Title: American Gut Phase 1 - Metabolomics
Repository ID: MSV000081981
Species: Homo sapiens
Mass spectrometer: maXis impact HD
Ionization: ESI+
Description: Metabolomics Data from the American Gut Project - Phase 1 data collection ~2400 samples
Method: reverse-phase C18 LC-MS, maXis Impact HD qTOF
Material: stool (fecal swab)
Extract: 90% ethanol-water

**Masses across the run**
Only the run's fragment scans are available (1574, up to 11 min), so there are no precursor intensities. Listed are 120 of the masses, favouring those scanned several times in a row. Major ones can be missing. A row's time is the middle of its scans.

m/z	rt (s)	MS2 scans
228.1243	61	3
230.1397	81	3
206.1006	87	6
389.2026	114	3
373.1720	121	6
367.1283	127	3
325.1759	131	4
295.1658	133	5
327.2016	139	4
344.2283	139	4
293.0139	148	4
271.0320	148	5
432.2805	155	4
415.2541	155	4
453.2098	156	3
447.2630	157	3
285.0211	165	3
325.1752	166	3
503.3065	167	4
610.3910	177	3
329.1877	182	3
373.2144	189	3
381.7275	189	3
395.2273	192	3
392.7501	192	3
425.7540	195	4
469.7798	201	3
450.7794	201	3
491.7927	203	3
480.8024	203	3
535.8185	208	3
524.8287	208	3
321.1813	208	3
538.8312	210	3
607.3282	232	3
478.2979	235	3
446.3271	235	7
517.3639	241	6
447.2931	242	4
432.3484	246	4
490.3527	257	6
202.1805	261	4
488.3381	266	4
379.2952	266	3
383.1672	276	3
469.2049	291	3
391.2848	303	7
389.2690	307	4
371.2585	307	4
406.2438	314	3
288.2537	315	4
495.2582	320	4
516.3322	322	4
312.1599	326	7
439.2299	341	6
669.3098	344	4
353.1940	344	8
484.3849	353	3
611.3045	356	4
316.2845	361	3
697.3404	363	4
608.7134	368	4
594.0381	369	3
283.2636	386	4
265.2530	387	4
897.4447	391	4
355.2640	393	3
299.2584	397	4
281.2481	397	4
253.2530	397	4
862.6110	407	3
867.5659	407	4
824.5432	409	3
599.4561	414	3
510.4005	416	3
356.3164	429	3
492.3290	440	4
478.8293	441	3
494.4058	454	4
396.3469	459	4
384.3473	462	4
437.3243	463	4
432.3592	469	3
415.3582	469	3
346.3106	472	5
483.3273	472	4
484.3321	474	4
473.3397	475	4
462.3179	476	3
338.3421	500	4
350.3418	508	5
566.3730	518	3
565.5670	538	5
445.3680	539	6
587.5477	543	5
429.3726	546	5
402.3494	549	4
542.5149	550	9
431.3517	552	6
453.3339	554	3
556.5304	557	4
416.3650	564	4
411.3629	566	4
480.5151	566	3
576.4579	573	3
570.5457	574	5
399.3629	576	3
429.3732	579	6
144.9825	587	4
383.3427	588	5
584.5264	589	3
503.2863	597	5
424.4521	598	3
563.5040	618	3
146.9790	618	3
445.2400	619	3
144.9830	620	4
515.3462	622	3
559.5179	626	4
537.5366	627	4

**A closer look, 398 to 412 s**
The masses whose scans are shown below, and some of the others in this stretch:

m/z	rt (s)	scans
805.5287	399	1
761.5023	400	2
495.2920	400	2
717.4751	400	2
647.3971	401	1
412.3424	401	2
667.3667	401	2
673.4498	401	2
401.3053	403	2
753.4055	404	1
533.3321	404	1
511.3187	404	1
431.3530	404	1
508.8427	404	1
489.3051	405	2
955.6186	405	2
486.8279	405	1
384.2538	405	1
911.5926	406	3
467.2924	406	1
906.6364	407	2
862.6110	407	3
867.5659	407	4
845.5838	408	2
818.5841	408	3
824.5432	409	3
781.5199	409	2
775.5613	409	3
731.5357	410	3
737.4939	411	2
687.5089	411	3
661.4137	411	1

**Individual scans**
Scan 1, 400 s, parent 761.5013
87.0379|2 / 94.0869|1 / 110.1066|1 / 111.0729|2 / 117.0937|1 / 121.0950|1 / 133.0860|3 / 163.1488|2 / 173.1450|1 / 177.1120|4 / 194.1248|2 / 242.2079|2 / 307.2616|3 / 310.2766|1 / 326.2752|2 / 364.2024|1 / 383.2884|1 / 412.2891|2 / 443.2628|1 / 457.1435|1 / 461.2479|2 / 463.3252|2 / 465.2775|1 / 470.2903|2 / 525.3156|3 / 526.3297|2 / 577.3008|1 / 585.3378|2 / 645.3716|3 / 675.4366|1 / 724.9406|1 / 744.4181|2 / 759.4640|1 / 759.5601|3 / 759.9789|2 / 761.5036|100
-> Tentative composition C40H73O13+. This scan alone may not settle the call.

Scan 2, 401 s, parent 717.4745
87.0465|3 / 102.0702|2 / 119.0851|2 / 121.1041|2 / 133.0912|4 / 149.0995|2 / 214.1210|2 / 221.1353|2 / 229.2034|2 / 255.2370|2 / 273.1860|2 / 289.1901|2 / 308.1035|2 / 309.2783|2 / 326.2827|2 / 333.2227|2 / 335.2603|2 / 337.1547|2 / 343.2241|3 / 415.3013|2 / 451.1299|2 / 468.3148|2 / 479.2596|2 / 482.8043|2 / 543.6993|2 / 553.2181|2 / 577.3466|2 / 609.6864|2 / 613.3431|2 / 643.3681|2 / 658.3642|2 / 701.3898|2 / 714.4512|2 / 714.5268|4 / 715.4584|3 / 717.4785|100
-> Tentative composition C38H69O12+. This scan alone may not settle the call.

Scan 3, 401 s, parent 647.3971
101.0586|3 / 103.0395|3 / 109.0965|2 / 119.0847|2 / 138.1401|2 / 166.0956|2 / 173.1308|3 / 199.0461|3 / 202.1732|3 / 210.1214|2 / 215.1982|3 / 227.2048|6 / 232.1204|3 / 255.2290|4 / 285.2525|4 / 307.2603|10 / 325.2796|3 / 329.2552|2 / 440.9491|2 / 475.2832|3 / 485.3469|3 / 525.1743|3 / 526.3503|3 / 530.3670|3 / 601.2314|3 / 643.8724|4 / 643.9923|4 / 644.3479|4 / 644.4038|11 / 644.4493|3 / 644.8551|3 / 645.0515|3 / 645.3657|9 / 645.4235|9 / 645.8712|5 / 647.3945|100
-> Mass differences fit C6H10O5 to 485.3469. Fragments with one fitting formula: 119.0847 C9H11+, 103.0395 C4H7O3+. Formula: undetermined. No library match.

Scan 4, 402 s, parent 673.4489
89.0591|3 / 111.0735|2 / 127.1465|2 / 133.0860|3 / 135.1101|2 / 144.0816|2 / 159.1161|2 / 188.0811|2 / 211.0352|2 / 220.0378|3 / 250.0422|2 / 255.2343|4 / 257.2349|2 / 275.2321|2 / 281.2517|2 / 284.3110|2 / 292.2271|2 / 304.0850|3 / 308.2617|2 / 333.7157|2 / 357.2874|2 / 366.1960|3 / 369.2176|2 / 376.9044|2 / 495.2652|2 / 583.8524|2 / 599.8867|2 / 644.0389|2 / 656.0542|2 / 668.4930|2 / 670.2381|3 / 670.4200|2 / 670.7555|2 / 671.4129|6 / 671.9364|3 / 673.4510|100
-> Tentative composition C36H65O11+. This scan alone may not settle the call.

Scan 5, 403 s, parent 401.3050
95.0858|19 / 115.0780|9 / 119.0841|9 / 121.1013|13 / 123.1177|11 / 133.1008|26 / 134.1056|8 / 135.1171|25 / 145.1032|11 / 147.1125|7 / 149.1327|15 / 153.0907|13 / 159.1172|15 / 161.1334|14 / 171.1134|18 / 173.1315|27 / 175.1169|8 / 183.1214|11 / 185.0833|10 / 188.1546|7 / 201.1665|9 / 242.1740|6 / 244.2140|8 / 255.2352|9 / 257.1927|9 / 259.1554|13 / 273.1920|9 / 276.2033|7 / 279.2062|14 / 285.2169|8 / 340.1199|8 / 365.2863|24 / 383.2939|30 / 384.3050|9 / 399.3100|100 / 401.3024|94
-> The ion is C26H41O3+. Likely class: Steroids and steroid derivatives.
Assigned peaks: 95.0858 = C7H11+; 121.1013 = C9H13+; 123.1177 = C9H15+; 133.1008 = C10H13+; 135.1171 = C10H15+; 149.1327 = C11H17+; 153.0907 = C9H13O2+; 159.1172 = C12H15+; 161.1334 = C12H17+; 173.1315 = C13H17+; 383.2939 = C26H39O2+ loss of H2O; 401.3024 = precursor
Candidates for C26H40O3 [M+H]+, with the chance of each: Inecalcitol, CC(CC#CC(C)(C)O)C1CCC2C(=CC=C3CC(O)CC(O)C3)CCCC21C, p=14%; CC(CCCCC(=O)O)C1CCC2C3CC=C4CC(O)C=CC4(C)C3CCC12C, p=4%; none of these, p=82%

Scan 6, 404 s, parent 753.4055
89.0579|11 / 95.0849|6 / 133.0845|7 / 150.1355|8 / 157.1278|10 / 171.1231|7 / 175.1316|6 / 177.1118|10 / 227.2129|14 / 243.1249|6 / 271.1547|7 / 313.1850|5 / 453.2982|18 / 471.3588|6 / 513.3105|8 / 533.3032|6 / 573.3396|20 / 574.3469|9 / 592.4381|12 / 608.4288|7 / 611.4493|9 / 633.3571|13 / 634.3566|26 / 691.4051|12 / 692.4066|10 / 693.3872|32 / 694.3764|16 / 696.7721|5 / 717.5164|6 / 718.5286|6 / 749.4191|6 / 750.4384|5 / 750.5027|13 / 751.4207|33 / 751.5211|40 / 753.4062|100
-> Mass differences fit C2H4O2 to 693.3872, C6H12O6 to 573.3396. Fragments with one fitting formula: 95.0849 C7H11+. Formula: undetermined. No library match.

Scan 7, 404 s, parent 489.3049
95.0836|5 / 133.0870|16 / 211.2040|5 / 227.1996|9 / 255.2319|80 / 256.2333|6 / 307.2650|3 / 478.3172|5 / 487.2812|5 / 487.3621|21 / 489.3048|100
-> Tentative composition C25H45O9+. The call may need more than this one scan.
Assigned peaks: 227.1996 = C14H27O2+; 255.2319 = C16H31O2+; 307.2650 = C20H35O2+; 489.3048 = precursor

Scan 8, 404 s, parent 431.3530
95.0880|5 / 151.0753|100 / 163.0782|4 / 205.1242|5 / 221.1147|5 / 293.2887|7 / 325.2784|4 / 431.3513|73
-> Tentative composition C28H47O3+.
Assigned peaks: 151.0753 = C9H11O2+; 431.3513 = precursor

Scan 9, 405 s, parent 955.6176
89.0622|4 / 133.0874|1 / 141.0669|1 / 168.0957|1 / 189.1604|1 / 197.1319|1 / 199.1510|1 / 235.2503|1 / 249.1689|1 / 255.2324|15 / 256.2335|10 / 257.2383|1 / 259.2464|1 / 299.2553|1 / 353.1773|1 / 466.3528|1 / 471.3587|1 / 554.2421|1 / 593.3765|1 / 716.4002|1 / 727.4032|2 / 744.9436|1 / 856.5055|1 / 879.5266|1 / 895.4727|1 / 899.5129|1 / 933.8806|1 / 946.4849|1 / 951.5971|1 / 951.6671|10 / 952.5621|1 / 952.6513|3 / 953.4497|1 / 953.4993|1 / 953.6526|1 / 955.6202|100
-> Tentative composition C46H92NaO18+. Another ion of the same compound would help confirm this.

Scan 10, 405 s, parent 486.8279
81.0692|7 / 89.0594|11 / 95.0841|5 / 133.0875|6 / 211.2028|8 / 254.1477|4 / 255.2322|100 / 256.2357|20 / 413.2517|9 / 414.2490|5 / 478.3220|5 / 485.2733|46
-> Fragments with one fitting formula: 89.0594 C4H9O2+, 81.0692 C6H9+. Formula: undetermined. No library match.

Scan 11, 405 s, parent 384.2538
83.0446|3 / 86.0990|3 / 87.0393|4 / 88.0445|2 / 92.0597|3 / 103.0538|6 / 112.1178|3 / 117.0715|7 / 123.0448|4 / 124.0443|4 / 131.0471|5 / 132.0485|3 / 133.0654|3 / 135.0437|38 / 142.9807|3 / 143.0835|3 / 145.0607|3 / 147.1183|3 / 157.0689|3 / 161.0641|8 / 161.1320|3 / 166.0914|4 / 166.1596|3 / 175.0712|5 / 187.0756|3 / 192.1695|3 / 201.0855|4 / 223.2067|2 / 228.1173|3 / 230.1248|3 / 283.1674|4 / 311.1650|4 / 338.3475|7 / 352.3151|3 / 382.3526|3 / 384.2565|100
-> Fragments with one fitting formula: 166.1596 C11H20N+, 161.1320 C12H17+, 145.0607 C5H9N2O3+, 123.0448 C7H7O2+, 103.0538 C8H7+. Formula: undetermined. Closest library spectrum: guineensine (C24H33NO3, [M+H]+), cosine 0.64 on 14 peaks; too weak to name it.

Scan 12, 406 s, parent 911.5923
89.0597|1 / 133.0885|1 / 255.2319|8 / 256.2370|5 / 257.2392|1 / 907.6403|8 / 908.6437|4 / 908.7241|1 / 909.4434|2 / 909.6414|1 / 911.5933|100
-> Likely CCCCCCCCCCCCCC(=O)OCCOCCOCCOCCOCCOCCOCCOCCOCCOCCOCCOCCOCCOCCOCCO or a close isomer (C44H88O17, [M+Na]+).

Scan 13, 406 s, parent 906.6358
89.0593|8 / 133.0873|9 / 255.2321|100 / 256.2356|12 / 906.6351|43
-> Comes out with scan 12, and the two masses fit one molecule, C44H88O17, as [M+Na]+ there and [M+NH4]+ here. Likely CCCCCCCCCCCCCC(=O)OCCOCCOCCOCCOCCOCCOCCOCCOCCOCCOCCOCCOCCOCCOCCO or a close isomer (C44H88O17, [M+NH4]+). Likely class: Fatty Acyls.
Assigned peaks: 89.0593 = C4H9O2+; 255.2321 = C16H31O2+; 906.6351 = precursor

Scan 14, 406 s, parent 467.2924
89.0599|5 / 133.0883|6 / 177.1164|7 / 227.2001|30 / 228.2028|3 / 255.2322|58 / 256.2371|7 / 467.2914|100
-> Tentative composition C28H39N2O4+. This scan alone may not settle the call.
Assigned peaks: 227.2001 = C14H27O2+; 255.2322 = C16H31O2+; 467.2914 = precursor

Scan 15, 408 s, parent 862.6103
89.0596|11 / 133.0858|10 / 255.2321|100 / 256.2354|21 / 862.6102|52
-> Likely CCCCCCCCCCCCCC(=O)OCCOCCOCCOCCOCCOCCOCCOCCOCCOCCOCCOCCOCCOCCO or a close isomer (C42H84O16, [M+NH4]+). Likely class: Fatty Acyls.
Assigned peaks: 89.0596 = C4H9O2+; 133.0858 = C6H13O3+; 255.2321 = C16H31O2+; 862.6102 = precursor

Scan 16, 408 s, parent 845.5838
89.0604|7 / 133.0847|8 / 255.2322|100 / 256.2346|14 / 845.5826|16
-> Appears at about the same time as scan 15, and the two masses fit one molecule, C42H84O16, as [M+NH4]+ there and [M+H]+ here. [M+H]+ of C42H84O16; a weak lead is CCCCCCCCCCCCCC(=O)OCCOCCOCCOCCOCCOCCOCCOCCOCCOCCOCCOCCOCCOCCO or something close to it.
Assigned peaks: 89.0604 = C4H9O2+; 255.2322 = C16H31O2+; 845.5826 = precursor

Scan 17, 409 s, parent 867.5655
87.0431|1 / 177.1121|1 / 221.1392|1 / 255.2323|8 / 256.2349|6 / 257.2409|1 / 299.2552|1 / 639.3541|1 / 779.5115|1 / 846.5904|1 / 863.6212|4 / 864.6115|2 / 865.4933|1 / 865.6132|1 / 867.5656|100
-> Comes out with scan 15, and together they fit one molecule, C42H84O16, as [M+NH4]+ there and [M+Na]+ here. So this ion is probably C42H84NaO16+.

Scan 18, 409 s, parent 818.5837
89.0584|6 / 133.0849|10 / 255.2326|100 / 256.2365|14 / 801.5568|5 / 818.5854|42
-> Likely CCCCCCCCCCCCCC(=O)OCCOCCOCCOCCOCCOCCOCCOCCOCCOCCOCCOCCOCCO or a close isomer (C40H80O15, [M+NH4]+). Likely class: Fatty Acyls.
Assigned peaks: 133.0849 = C6H13O3+; 255.2326 = C16H31O2+; 801.5568 = C40H81O15+ loss of NH3; 818.5854 = precursor

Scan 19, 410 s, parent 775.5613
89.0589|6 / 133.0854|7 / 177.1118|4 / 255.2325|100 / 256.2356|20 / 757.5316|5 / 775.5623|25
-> Tentative composition C39H81O14+. The selected precursor is its M+2 isotope peak.

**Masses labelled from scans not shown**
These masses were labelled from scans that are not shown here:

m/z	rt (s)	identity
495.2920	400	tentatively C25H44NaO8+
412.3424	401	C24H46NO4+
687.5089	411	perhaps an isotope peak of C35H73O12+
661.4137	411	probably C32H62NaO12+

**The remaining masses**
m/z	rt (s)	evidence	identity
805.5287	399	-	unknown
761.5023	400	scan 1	tentatively C40H73O13+
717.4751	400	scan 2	tentatively C38H69O12+
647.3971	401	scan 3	unknown
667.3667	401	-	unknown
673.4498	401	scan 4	tentatively C36H65O11+
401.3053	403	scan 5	C26H41O3+
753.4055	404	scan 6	unknown
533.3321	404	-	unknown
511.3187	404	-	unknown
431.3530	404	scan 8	tentatively C28H47O3+
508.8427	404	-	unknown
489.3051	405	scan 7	tentatively C25H45O9+
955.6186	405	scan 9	tentatively C46H92NaO18+
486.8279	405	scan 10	unknown
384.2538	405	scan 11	unknown
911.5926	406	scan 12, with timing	probably [M+Na]+ of the molecule that gives 906.6364 (C44H88O17), usually a lab contaminant
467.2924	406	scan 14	tentatively C28H39N2O4+
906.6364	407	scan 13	likely CCCCCCCCCCCCCC(=O)OCCOCCOCCOCCOCCOCCOCCOCCOCCOCCOCCOCCOCCOCCOCCO or an isomer, C44H88O17 [M+NH4]+, usually a lab contaminant
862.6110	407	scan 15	likely CCCCCCCCCCCCCC(=O)OCCOCCOCCOCCOCCOCCOCCOCCOCCOCCOCCOCCOCCOCCO or an isomer, C42H84O16 [M+NH4]+, usually a lab contaminant
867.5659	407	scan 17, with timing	probably [M+Na]+ of the molecule that gives 862.6110 (C42H84O16), usually a lab contaminant
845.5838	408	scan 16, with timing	probably [M+H]+ of the molecule that gives 862.6110 (C42H84O16), usually a lab contaminant
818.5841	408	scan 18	likely CCCCCCCCCCCCCC(=O)OCCOCCOCCOCCOCCOCCOCCOCCOCCOCCOCCOCCOCCO or an isomer, C40H80O15 [M+NH4]+, usually a lab contaminant
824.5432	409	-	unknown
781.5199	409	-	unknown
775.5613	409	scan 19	perhaps an isotope peak of C39H81O14+
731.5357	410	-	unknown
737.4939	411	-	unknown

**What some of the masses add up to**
- At 407 s, 2 masses probably come from one molecule, likely CCCCCCCCCCCCCC(=O)OCCOCCOCCOCCOCCOCCOCCOCCOCCOCCOCCOCCOCCOCCOCCO or an isomer (C44H88O17), usually a lab contaminant: 906.6364 [M+NH4]+ and 911.5926 [M+Na]+.
- At 407 s, 3 masses probably come from one molecule, likely CCCCCCCCCCCCCC(=O)OCCOCCOCCOCCOCCOCCOCCOCCOCCOCCOCCOCCOCCOCCO or an isomer (C42H84O16), usually a lab contaminant: 862.6110 [M+NH4]+, 845.5838 [M+H]+ and 867.5659 [M+Na]+.